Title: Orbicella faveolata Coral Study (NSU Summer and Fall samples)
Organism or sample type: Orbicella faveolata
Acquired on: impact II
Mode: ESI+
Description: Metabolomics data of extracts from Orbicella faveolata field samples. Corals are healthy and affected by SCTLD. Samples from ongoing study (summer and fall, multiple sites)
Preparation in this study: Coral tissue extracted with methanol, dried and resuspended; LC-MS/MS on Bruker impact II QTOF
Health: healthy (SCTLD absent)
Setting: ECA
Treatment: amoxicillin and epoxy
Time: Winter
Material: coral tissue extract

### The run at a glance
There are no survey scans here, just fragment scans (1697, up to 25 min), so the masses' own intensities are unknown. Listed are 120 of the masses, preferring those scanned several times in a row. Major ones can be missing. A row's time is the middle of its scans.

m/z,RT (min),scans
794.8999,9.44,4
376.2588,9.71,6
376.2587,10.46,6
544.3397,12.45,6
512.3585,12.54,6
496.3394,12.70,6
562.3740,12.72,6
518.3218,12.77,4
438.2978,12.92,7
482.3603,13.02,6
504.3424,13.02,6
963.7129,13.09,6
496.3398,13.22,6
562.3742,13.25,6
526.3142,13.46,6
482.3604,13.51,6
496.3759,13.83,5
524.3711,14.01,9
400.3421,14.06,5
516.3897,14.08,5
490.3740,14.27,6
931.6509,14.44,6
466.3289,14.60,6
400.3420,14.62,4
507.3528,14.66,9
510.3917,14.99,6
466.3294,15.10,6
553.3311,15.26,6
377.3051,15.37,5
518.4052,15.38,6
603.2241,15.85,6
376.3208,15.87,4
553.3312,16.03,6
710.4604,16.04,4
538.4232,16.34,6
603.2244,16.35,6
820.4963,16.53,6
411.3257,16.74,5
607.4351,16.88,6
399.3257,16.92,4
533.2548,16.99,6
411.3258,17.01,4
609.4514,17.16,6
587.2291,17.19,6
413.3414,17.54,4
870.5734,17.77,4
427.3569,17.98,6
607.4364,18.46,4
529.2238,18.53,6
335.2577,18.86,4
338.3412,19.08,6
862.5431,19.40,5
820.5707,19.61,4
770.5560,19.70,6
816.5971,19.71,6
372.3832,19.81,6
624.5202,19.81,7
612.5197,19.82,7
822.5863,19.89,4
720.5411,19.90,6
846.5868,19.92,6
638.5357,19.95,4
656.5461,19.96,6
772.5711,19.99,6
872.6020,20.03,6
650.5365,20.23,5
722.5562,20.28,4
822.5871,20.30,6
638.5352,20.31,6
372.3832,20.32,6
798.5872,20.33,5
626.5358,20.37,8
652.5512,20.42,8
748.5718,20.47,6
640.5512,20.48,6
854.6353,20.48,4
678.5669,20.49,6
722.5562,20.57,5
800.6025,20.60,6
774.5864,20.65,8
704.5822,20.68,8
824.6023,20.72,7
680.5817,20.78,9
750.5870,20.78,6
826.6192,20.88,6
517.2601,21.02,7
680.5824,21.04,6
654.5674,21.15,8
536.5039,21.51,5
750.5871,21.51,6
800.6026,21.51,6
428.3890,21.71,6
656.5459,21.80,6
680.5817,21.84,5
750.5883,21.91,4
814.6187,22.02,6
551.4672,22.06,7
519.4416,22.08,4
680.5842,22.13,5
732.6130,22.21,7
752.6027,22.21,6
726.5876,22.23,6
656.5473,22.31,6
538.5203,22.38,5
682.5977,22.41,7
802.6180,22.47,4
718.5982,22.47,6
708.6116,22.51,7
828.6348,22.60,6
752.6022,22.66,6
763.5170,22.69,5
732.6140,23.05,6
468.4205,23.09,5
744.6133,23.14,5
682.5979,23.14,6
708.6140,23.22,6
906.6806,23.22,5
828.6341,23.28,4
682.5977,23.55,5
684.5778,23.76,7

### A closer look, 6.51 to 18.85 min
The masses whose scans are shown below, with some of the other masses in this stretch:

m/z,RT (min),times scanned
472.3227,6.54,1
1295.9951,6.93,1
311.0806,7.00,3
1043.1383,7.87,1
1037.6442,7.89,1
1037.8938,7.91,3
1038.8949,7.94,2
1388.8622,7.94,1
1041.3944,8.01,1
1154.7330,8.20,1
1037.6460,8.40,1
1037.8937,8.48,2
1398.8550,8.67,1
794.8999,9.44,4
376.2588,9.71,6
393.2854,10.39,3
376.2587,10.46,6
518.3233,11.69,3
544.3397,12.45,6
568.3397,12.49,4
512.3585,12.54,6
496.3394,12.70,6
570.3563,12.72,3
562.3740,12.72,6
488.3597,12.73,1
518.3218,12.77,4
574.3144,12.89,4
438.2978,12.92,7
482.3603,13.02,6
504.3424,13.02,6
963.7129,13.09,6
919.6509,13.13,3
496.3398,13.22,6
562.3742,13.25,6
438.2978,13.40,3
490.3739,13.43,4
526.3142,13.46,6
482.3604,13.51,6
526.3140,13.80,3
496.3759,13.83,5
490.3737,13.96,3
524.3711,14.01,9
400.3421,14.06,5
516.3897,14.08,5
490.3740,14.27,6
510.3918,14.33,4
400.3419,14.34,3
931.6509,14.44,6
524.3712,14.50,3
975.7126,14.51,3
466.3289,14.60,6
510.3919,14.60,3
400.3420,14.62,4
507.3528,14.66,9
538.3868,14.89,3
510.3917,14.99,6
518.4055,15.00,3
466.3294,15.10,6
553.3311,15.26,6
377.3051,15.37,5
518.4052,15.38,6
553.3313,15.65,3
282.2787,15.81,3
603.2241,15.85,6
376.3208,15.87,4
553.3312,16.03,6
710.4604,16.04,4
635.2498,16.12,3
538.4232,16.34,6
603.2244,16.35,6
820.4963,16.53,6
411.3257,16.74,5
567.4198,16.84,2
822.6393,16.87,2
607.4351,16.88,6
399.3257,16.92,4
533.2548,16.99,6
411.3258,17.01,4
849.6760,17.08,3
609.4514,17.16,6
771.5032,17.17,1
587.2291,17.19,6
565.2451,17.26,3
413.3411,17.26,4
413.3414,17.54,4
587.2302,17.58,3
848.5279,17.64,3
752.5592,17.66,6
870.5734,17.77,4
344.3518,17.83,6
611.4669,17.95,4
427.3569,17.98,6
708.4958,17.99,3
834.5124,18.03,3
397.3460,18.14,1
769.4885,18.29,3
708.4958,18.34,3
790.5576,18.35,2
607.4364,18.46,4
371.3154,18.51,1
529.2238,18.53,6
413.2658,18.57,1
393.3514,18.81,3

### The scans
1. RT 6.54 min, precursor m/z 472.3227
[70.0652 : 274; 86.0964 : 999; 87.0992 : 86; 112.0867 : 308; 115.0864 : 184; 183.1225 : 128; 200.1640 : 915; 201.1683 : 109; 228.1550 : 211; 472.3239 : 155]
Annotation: Fragments with one fitting formula: 115.0864 C5H11N2O+, 112.0867 C5H10N3+, 86.0964 C5H12N+, 70.0652 C4H8N+. Often a marker: 86.0964 (leucine or isoleucine immonium), 70.0652 (proline immonium); isomers are possible. No confident formula. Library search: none.

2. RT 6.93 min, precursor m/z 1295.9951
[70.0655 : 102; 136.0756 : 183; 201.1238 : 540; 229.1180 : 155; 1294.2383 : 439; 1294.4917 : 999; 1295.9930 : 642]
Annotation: Fragments with one fitting formula: 136.0756 C8H10NO+, 70.0655 C4H8N+. Often a marker: 136.0756 (tyrosine immonium); isomers are possible. No confident formula. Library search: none.

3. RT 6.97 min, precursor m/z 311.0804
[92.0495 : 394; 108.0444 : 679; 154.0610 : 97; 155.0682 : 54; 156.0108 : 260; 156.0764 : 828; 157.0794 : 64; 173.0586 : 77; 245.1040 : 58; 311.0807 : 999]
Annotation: [M+H]+ of C12H14N4O4S, probably Sulfadimethoxine, COc1cc(NS(=O)(=O)c2ccc(N)cc2)nc(OC)n1. Likely class: Benzene and substituted derivatives.
Fragment ions:
- 92.0495: C6H6N+ (piece *c1ccc(N)cc1)
- 108.0444: C6H6NO+
- 154.0610: C6H8N3O2+ (piece *Nc1cc(OC)nc(OC)n1)
- 156.0108: C6H6NO2S+ (piece *S(=O)(=O)c1ccc(N)cc1)
- 156.0764: C6H10N3O2+ (piece *Nc1cc(OC)nc(OC)n1)
- 245.1040: C12H13N4O2+
- 311.0807: C12H15N4O4S+ precursor
Chance of each structure for C12H14N4O4S [M+H]+:
- Sulfadimethoxine, COc1cc(NS(=O)(=O)c2ccc(N)cc2)nc(OC)n1 (0.78)
- sulphamoprine, COc1cc(OC)nc(NS(=O)(=O)c2ccc(N)cc2)n1 (0.09)
- Sulfadoxine, COc1ncnc(NS(=O)(=O)c2ccc(N)cc2)c1OC (0.05)
- other (0.08)

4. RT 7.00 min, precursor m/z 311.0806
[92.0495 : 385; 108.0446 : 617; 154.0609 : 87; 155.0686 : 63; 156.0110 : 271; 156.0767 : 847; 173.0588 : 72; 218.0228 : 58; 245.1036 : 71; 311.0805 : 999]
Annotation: Putatively Sulfadimethoxine (C12H14N4O4S, [M+H]+): O=S(=O)(Nc1cc(OC)nc(OC)n1)c1ccc(N)cc1 The spectrum does not separate it from Sulfadoxine (COc1ncnc(NS(=O)(=O)c2ccc(N)cc2)c1OC). Compound class: Benzenoids / Benzene and substituted derivatives.
Fragment ions:
- 92.0495: C6H6N+
- 108.0446: C6H6NO+
- 154.0609: C6H8N3O2+
- 156.0110: C6H6NO2S+
- 156.0767: C6H10N3O2+
- 218.0228: C6H8N3O4S+
- 245.1036: C12H13N4O2+
- 311.0805: C12H15N4O4S+ precursor

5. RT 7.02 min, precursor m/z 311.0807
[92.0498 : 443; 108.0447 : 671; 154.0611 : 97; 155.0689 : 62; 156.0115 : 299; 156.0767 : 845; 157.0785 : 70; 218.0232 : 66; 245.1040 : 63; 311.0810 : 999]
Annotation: C12H14N4O4S, seen as [M+H]+. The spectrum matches Sulfadimethoxine, S(=O)(=O)(Nc1cc(OC)nc(OC)n1)c1ccc(N)cc1 (MSI level 2). Alternative with the same formula: Sulfadoxine (COc1ncnc(NS(=O)(=O)c2ccc(N)cc2)c1OC). Compound class: Benzenoids > Benzene and substituted derivatives.
Fragment ions:
- 92.0498: C6H6N+
- 108.0447: C6H6NO+
- 154.0611: C6H8N3O2+
- 156.0115: C6H6NO2S+
- 156.0767: C6H10N3O2+
- 218.0232: C6H8N3O4S+
- 245.1040: C12H13N4O2+
- 311.0810: C12H15N4O4S+ precursor

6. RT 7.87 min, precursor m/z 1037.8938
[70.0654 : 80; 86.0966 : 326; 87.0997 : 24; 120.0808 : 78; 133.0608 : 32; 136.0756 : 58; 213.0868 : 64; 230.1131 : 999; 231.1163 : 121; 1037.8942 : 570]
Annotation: Fragments with one fitting formula: 136.0756 C8H10NO+, 120.0808 C8H10N+, 86.0966 C5H12N+, 70.0654 C4H8N+. Often a marker: 86.0966 (leucine or isoleucine immonium); isomers are possible. No confident formula. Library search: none.

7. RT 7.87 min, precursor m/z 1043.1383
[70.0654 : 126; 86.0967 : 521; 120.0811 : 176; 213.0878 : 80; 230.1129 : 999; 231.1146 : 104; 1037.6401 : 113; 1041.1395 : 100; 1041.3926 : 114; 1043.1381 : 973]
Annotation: Fragments with one fitting formula: 120.0811 C8H10N+, 86.0967 C5H12N+, 70.0654 C4H8N+. Often a marker: 120.0811 (phenylalanine immonium), 86.0967 (leucine or isoleucine immonium); isomers are possible. No confident formula. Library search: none.

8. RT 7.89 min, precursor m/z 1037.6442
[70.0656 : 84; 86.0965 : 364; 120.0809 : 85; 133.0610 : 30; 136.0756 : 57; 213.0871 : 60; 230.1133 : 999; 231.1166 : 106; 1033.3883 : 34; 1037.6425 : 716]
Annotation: Fragments with one fitting formula: 136.0756 C8H10NO+, 120.0809 C8H10N+, 86.0965 C5H12N+, 70.0656 C4H8N+. Often a marker: 86.0965 (leucine or isoleucine immonium); isomers are possible. No confident formula. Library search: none.

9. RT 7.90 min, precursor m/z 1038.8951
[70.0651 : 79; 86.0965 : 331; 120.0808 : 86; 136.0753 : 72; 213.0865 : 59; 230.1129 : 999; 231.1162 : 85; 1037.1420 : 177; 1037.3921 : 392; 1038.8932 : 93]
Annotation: Fragments with one fitting formula: 120.0808 C8H10N+, 86.0965 C5H12N+, 70.0651 C4H8N+. Often a marker: 86.0965 (leucine or isoleucine immonium); isomers are possible. No confident formula. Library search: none.

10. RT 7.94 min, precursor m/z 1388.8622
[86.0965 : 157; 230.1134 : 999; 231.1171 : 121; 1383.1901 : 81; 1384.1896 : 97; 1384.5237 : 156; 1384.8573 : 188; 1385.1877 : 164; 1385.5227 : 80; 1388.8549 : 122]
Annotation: Ion formula probably C73H118N11O13S+.
Fragment ions:
- 86.0965: C5H12N+
- 1388.8549: C73H118N11O13S+ precursor

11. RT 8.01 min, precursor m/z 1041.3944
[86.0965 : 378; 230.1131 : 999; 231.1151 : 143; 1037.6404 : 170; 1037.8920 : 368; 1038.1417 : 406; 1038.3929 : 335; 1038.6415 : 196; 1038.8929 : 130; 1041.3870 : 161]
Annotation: Fragments with one fitting formula: 86.0965 C5H12N+. Often a marker: 86.0965 (leucine or isoleucine immonium); isomers are possible. No confident formula. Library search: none.

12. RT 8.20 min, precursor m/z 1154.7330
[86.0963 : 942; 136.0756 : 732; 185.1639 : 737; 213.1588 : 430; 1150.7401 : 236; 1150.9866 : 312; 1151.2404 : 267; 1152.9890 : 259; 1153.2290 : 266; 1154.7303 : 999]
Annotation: Fragments with one fitting formula: 136.0756 C8H10NO+, 86.0963 C5H12N+. Often a marker: 136.0756 (tyrosine immonium), 86.0963 (leucine or isoleucine immonium); isomers are possible. No confident formula. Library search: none.

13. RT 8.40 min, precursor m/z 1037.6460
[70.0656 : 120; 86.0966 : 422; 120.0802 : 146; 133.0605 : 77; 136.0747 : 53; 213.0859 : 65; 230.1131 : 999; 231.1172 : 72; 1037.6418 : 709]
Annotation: Fragments with one fitting formula: 120.0802 C8H10N+, 86.0966 C5H12N+, 70.0656 C4H8N+. Often a marker: 86.0966 (leucine or isoleucine immonium); isomers are possible. No confident formula. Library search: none.

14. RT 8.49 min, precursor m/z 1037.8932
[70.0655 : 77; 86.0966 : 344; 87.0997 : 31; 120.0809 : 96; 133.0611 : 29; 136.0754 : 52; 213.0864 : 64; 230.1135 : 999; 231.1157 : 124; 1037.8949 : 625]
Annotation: Fragments with one fitting formula: 120.0809 C8H10N+, 86.0966 C5H12N+, 70.0655 C4H8N+. Often a marker: 86.0966 (leucine or isoleucine immonium); isomers are possible. No confident formula. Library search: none.

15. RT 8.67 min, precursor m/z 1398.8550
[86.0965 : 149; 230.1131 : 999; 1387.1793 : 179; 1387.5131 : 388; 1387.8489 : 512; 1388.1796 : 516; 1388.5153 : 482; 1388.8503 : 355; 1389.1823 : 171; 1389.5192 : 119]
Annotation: Fragments with one fitting formula: 86.0965 C5H12N+. No confident formula. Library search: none.

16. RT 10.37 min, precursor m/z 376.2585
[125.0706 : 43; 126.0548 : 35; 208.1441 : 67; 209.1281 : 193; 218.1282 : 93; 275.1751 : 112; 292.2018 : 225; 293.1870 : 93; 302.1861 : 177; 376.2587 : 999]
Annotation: [M+H]+ of C21H33N3O3, probably CC(C)(C)C(=O)Nc1cc(NC(=O)C(C)(C)C)cc(NC(=O)C(C)(C)C)c1. Likely class: Benzene and substituted derivatives.
Fragment ions:
- 125.0706: C6H9N2O+
- 126.0548: C6H8NO2+
- 208.1441: C11H18N3O+
- 209.1281: C11H17N2O2+
- 218.1282: C12H16N3O+
- 275.1751: C16H23N2O2+ (piece *c1cc(NC(=O)C(C)(C)C)cc(NC(=O)C(C)(C)C)c1)
- 292.2018: C16H26N3O2+ (piece *Nc1cc(NC(=O)C(C)(C)C)cc(NC(=O)C(C)(C)C)c1)
- 293.1870: C16H25N2O3+
- 302.1861: C17H24N3O2+
- 376.2587: C21H34N3O3+ precursor
Chance of each structure for C21H33N3O3 [M+H]+:
- CC(C)(C)C(=O)Nc1cc(NC(=O)C(C)(C)C)cc(NC(=O)C(C)(C)C)c1 (0.71)
- other (0.29)

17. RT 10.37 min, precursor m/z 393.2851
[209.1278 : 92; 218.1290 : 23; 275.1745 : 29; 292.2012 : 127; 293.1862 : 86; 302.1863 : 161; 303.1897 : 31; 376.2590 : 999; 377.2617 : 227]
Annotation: Appears at about the same time as scan 16, and the two masses fit one molecule, C21H33N3O3, as [M+H]+ there and [M+NH4]+ here. The ion is then C21H37N4O3+.
Fragment ions:
- 209.1278: C11H17N2O2+
- 292.2012: C16H26N3O2+
- 293.1862: C16H25N2O3+
- 376.2590: C21H34N3O3+

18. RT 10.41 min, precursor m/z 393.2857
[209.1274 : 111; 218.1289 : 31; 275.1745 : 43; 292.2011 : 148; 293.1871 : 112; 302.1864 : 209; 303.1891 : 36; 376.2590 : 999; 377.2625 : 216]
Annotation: Comes out with scan 16, and together they fit one molecule, C21H33N3O3, as [M+H]+ there and [M+NH4]+ here. That would make the ion C21H37N4O3+.
Fragment ions:
- 275.1745: C16H23N2O2+
- 292.2011: C16H26N3O2+
- 293.1871: C16H25N2O3+
- 302.1864: C19H26O3+•
- 376.2590: C21H34N3O3+

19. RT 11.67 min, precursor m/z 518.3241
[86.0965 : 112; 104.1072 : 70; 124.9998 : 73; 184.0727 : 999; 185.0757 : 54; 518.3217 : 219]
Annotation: Lipid: LPC 18:3 (C26H48NO7P, [M+H]+). The chain is known only by its carbons and double bonds.
Fragment ions:
- 86.0965: C5H12N+
- 104.1072: C5H14NO+
- 124.9998: C2H6O4P+
- 518.3217: C26H49NO7P+ precursor

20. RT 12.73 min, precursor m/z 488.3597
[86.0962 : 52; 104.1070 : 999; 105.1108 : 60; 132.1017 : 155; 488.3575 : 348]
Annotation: [M+H]+ of C26H49NO7; probably CCCCCCC=CCCCCCCCC(=O)OCC(O)COC(OCC[N+](C)(C)C)C(=O)[O-] or a near isomer.
Fragment ions:
- 86.0962: C5H12N+
- 104.1070: C5H14NO+
- 132.1017: C6H14NO2+
- 488.3575: C26H50NO7+ precursor

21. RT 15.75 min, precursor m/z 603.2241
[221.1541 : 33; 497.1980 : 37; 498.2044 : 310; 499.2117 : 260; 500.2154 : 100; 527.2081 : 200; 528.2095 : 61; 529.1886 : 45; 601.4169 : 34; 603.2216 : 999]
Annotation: Ion formula probably C35H31N4O6+.

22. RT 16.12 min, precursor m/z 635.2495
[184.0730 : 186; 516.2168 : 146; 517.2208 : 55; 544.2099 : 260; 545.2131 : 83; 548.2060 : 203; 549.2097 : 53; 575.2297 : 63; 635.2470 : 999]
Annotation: Neutral losses: C2H4O2 to 575.2297. Formula candidates: C30H44NaO11S+ 0.41. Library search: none.

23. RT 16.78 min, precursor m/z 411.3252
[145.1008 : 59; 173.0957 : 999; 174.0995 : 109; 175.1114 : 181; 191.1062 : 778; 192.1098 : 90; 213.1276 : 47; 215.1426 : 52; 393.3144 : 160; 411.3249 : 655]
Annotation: Ion formula C28H43O2+; adduct and structure open. Likely class: Steroids and steroid derivatives.
Fragment ions:
- 145.1008: C11H13+
- 173.0957: C12H13O+
- 175.1114: C12H15O+
- 191.1062: C12H15O2+
- 213.1276: C15H17O+
- 215.1426: C15H19O+
- 393.3144: C28H41O+
- 411.3249: C28H43O2+ precursor

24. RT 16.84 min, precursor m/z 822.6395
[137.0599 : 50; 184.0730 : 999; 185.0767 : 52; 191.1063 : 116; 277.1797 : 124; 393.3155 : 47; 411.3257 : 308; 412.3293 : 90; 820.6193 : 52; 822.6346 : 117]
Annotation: [M+H]+ of PC O-40:5, C48H88NO7P (rule-based lipid annotation).
Fragment ions:
- 137.0599: C8H9O2+
- 191.1063: C12H15O2+
- 277.1797: C17H25O3+
- 393.3155: C28H41O+
- 411.3257: C28H43O2+
- 822.6346: C48H89NO7P+ precursor

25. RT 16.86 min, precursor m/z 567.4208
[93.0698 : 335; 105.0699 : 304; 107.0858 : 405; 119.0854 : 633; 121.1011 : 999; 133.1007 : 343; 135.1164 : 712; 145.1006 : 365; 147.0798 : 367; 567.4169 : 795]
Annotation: Ion formula probably C40H55O2+. Likely class: Prenol lipids.
Fragment ions:
- 93.0698: C7H9+
- 105.0699: C8H9+
- 107.0858: C8H11+
- 119.0854: C9H11+
- 121.1011: C9H13+
- 133.1007: C10H13+
- 135.1164: C10H15+
- 145.1006: C11H13+
- 147.0798: C10H11O+
- 567.4169: C40H55O2+ precursor
Chance of each structure for C40H54O2 [M+H]+:
- Eschscholtzxanthin, CC(C=CC=CC(C)=CC=CC(C)=CC=C1C(C)=CC(O)CC1(C)C)=CC=CC(C)=CC=C1C(C)=CC(O)CC1(C)C (0.21)
- CC(C=CC=C(C)C=CC1C(C)=CC=CC1(C)C)=CC=CC=C(C)C=CC=C(C)C(=O)CC1=C(C)CC(O)CC1(C)C (in silico) (0.03)
- other (0.76)

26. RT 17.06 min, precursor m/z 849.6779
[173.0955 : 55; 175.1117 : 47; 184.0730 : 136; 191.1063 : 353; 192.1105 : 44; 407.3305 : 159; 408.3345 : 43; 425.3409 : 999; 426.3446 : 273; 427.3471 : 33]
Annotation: Ion formula probably C58H89O4+. Likely class: Steroids and steroid derivatives.
Fragment ions:
- 173.0955: C12H13O+
- 175.1117: C12H15O+
- 191.1063: C12H15O2+
- 407.3305: C29H43O+
- 425.3409: C29H45O2+

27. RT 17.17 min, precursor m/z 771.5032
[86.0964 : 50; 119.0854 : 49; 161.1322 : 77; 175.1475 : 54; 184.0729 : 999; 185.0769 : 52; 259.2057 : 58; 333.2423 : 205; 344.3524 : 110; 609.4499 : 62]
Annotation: Fragments with one fitting formula: 161.1322 C12H17+, 86.0964 C5H12N+. No confident formula. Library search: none.

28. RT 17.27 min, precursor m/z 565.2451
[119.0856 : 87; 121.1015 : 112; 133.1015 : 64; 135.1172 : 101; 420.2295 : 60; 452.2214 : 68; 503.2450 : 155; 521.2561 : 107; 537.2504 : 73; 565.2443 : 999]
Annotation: Neutral losses: CO to 537.2504, CO2 to 521.2561. Fragments with one fitting formula: 135.1172 C10H15+, 133.1015 C10H13+, 121.1015 C9H13+, 119.0856 C9H11+. No confident formula. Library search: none.

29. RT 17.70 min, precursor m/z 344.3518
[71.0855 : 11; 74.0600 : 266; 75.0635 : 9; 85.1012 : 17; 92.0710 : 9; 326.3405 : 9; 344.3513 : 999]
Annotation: C21H46NO2+; most likely C21H45NO2 as [M+H]+. No structure assigned.
Fragment ions:
- 74.0600: C3H8NO+
- 85.1012: C6H13+
- 344.3513: C21H46NO2+ precursor
Chance of each structure for C21H45NO2 [M+H]+:
- 1-amino-3-octadecoxypropan-2-ol, CCCCCCCCCCCCCCCCCCOCC(O)CN (0.11)
- 2-amino-3-octadecoxypropan-1-ol, CCCCCCCCCCCCCCCCCCOCC(N)CO (0.04)
- other (0.85)

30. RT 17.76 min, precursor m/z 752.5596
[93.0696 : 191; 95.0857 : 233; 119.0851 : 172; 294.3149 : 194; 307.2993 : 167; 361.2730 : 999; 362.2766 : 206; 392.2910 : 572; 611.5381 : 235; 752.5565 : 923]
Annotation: Ion formula C43H79NO7P+; adduct and structure open. Likely class: Glycerophospholipids.
Fragment ions:
- 93.0696: C7H9+
- 95.0857: C7H11+
- 119.0851: C9H11+
- 294.3149: C20H40N+
- 307.2993: C21H39O+
- 361.2730: C23H37O3+
- 392.2910: C20H43NO4P+
- 611.5381: C41H71O3+
- 752.5565: C43H79NO7P+ precursor

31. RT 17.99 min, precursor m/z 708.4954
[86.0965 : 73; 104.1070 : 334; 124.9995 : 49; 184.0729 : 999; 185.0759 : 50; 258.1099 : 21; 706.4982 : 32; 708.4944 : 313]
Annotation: ether phosphatidylcholine; PC O-32:6; C40H70NO7P; [M+H]+.
Fragment ions:
- 86.0965: C5H12N+
- 104.1070: C5H14NO+
- 124.9995: C2H6O4P+
- 708.4944: C40H71NO7P+ precursor

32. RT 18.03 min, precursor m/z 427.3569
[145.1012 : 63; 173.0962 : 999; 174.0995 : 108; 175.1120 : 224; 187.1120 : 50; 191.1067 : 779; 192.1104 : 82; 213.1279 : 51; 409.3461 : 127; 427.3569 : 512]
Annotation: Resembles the [M+H-H2O]+ spectrum of Ergosterol peroxide (CC(C)C(C)C=CC(C)C1CCC2C1(C)CCC1C23C=CC2(CC(O)CCC12C)OO3, m/z 411.3258); the precursor differs by +CH4. That gives C29H47O2+. The scaffold is a hypothesis.
Fragment ions:
- 145.1012: C11H13+
- 173.0962: C12H13O+
- 175.1120: C12H15O+
- 187.1120: C13H15O+
- 191.1067: C12H15O2+
- 213.1279: C15H17O+
- 409.3461: C29H45O+
- 427.3569: C29H47O2+ precursor

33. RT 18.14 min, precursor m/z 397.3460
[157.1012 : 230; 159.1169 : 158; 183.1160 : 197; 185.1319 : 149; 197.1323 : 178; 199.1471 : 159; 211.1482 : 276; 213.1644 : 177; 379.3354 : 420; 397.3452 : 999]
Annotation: Ion formula C28H45O+; adduct and structure open. Likely class: Steroids and steroid derivatives.
Fragment ions:
- 157.1012: C12H13+
- 159.1169: C12H15+
- 183.1160: C14H15+
- 185.1319: C14H17+
- 197.1323: C15H17+
- 211.1482: C16H19+
- 213.1644: C16H21+
- 379.3354: C28H43+
- 397.3452: C28H45O+ precursor

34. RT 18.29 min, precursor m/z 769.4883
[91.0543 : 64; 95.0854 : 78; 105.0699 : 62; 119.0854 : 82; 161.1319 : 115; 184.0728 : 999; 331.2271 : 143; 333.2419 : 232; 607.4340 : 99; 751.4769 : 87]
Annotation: Fragments with one fitting formula: 161.1319 C12H17+, 119.0854 C9H11+, 105.0699 C8H9+, 95.0854 C7H11+, 91.0543 C7H7+. No confident formula. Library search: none.

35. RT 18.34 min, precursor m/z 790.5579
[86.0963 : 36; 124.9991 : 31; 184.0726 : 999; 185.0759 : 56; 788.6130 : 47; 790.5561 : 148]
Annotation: C42H81NO10P+; most likely C42H80NO10P as [M+H]+. No structure assigned. Likely class: Glycerophospholipids.

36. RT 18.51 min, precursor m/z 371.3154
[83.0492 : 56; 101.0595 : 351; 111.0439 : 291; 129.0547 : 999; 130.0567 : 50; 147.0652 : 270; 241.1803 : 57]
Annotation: C22H42O4, seen as [M+H]+. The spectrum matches Di(2-ethylhexyl) adipate, CCCCC(CC)COC(=O)CCCCC(=O)OCC(CC)CCCC (MSI level 2). Compound class: Lipids and lipid-like molecules > Fatty Acyls.
Fragment ions:
- 83.0492: C5H7O+
- 101.0595: C5H9O2+
- 111.0439: C6H7O2+
- 129.0547: C6H9O3+
- 147.0652: C6H11O4+
- 241.1803: C14H25O3+ (piece *C(=O)CCCCC(=O)OCC(CC)CCCC)

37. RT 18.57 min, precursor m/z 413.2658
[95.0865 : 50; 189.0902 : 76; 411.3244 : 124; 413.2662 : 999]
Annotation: Ion formula probably C24H38NaO4+.
Fragment ions:
- 95.0865: C7H11+
- 189.0902: C12H13O2+
- 413.2662: C24H38NaO4+ precursor
Chance of each structure for C24H38O4 [M+Na]+:
- 12-Ketolithocholic acid, CC(CCC(=O)O)C1CCC2C3CCC4CC(O)CCC4(C)C3CC(=O)C12C (0.11)
- other (0.89)

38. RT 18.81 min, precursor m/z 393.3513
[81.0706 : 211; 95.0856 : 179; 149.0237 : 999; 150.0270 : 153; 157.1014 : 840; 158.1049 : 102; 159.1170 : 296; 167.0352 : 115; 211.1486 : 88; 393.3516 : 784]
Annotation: Fragments with one fitting formula: 159.1170 C12H15+, 157.1014 C12H13+, 95.0856 C7H11+. No confident formula. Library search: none.

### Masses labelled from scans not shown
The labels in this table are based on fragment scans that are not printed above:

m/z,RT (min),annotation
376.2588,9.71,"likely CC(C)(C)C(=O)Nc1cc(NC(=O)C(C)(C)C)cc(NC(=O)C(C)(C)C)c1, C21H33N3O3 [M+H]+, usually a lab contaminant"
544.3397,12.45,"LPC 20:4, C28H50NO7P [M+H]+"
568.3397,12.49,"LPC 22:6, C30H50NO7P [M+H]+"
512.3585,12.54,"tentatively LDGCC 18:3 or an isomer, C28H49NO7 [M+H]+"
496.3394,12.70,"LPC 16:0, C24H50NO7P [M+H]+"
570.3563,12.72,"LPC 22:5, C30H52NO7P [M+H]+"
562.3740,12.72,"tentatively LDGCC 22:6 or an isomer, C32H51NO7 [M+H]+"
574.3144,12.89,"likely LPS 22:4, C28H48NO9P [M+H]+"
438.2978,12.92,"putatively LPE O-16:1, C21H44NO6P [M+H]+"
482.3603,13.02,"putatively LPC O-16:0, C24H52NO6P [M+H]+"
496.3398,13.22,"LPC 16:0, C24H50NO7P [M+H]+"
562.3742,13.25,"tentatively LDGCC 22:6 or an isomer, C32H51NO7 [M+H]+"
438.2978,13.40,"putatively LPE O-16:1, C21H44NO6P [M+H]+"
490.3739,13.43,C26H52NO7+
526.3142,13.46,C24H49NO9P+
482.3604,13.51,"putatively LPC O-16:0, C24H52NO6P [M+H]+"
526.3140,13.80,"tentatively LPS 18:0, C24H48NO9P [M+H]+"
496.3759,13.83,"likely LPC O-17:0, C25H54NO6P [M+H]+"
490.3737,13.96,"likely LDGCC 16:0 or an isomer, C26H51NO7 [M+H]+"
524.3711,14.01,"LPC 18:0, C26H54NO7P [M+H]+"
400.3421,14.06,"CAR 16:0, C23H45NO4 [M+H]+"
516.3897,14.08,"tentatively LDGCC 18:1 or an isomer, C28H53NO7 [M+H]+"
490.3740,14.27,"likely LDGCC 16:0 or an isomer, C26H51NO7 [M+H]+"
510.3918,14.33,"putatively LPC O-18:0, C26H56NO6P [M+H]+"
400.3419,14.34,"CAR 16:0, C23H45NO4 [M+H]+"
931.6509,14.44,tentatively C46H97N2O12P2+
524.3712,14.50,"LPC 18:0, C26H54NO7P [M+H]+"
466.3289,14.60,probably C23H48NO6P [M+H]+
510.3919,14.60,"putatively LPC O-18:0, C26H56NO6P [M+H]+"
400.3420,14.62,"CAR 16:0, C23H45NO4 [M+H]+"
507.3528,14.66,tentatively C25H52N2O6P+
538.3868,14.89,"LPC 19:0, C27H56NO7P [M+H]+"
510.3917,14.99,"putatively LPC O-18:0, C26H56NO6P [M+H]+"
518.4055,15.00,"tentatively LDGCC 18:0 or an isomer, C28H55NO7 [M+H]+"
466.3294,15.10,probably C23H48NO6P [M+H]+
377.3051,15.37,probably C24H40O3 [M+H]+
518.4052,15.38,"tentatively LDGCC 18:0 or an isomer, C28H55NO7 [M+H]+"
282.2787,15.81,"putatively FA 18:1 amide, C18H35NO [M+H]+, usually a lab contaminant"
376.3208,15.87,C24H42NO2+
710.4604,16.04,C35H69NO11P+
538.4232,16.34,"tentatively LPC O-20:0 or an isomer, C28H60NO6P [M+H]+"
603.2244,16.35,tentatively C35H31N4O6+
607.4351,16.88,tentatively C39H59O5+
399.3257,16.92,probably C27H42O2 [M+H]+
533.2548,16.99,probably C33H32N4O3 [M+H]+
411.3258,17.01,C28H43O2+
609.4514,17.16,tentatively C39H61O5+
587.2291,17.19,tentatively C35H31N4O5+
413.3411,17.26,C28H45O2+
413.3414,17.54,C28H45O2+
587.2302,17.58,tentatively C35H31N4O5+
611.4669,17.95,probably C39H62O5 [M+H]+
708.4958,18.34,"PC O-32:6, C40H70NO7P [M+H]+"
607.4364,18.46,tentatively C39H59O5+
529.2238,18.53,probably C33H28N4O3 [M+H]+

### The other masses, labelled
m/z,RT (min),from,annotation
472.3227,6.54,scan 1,no label
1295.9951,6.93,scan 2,no label
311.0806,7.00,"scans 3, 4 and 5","likely Sulfadimethoxine, C12H14N4O4S [M+H]+, often an added standard"
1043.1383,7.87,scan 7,no label
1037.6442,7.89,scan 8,no label
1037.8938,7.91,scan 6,no label
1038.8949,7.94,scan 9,no label
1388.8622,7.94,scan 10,tentatively C73H118N11O13S+
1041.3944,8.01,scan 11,no label
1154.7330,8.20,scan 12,no label
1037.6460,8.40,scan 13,no label
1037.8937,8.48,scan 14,no label
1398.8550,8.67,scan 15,no label
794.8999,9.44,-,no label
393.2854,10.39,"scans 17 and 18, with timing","probably [M+NH4]+ of the molecule that gives 376.2587 (C21H33N3O3), usually a lab contaminant"
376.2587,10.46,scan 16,"likely CC(C)(C)C(=O)Nc1cc(NC(=O)C(C)(C)C)cc(NC(=O)C(C)(C)C)c1, C21H33N3O3 [M+H]+, usually a lab contaminant"
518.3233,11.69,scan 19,"LPC 18:3, C26H48NO7P [M+H]+"
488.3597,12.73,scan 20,"likely CCCCCCC=CCCCCCCCC(=O)OCC(O)COC(OCC[N+](C)(C)C)C(=O)[O-] or an isomer, C26H49NO7 [M+H]+"
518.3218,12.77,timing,probably [M+Na]+ of the molecule that gives 496.3394 (LPC 16:0)
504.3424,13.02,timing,probably [M+Na]+ of the molecule that gives 482.3603 (putatively LPC O-16:0)
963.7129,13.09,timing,probably [2M+H]+ of the molecule that gives 482.3603 (putatively LPC O-16:0)
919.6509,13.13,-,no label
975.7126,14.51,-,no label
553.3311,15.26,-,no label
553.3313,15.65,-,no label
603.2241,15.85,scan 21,tentatively C35H31N4O6+
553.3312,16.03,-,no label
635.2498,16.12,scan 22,no label
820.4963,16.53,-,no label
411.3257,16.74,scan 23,C28H43O2+
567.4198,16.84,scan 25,tentatively C40H55O2+
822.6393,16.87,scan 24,"PC O-40:5, C48H88NO7P [M+H]+"
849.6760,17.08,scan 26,tentatively C58H89O4+
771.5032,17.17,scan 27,no label
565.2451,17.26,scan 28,no label
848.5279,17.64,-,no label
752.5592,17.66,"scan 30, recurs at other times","C43H79NO7P+ (perhaps background, or a peak's tail)"
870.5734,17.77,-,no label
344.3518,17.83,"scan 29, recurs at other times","probably C21H45NO2 [M+H]+ (perhaps background, or a peak's tail)"
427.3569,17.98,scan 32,C29H47O2+
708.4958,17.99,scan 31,"PC O-32:6, C40H70NO7P [M+H]+"
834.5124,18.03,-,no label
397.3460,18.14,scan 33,C28H45O+
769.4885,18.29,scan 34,no label
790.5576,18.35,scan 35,probably C42H80NO10P [M+H]+
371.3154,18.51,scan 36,"putatively Di(2-ethylhexyl) adipate, C22H42O4 [M+H]+, usually a lab contaminant"
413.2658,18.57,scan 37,tentatively C24H38NaO4+
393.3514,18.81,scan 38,no label

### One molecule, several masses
- At 10.46 min, 2 masses probably come from one molecule, likely CC(C)(C)C(=O)Nc1cc(NC(=O)C(C)(C)C)cc(NC(=O)C(C)(C)C)c1 (C21H33N3O3), usually a lab contaminant: 376.2587 [M+H]+ and 393.2854 [M+NH4]+.
- At 12.70 min, 2 masses probably come from one molecule, LPC 16:0 (C24H50NO7P): 496.3394 [M+H]+ and 518.3218 [M+Na]+.
- At 13.02 min, 3 masses probably come from one molecule, putatively LPC O-16:0 (C24H52NO6P): 482.3603 [M+H]+, 504.3424 [M+Na]+ and 963.7129 [2M+H]+.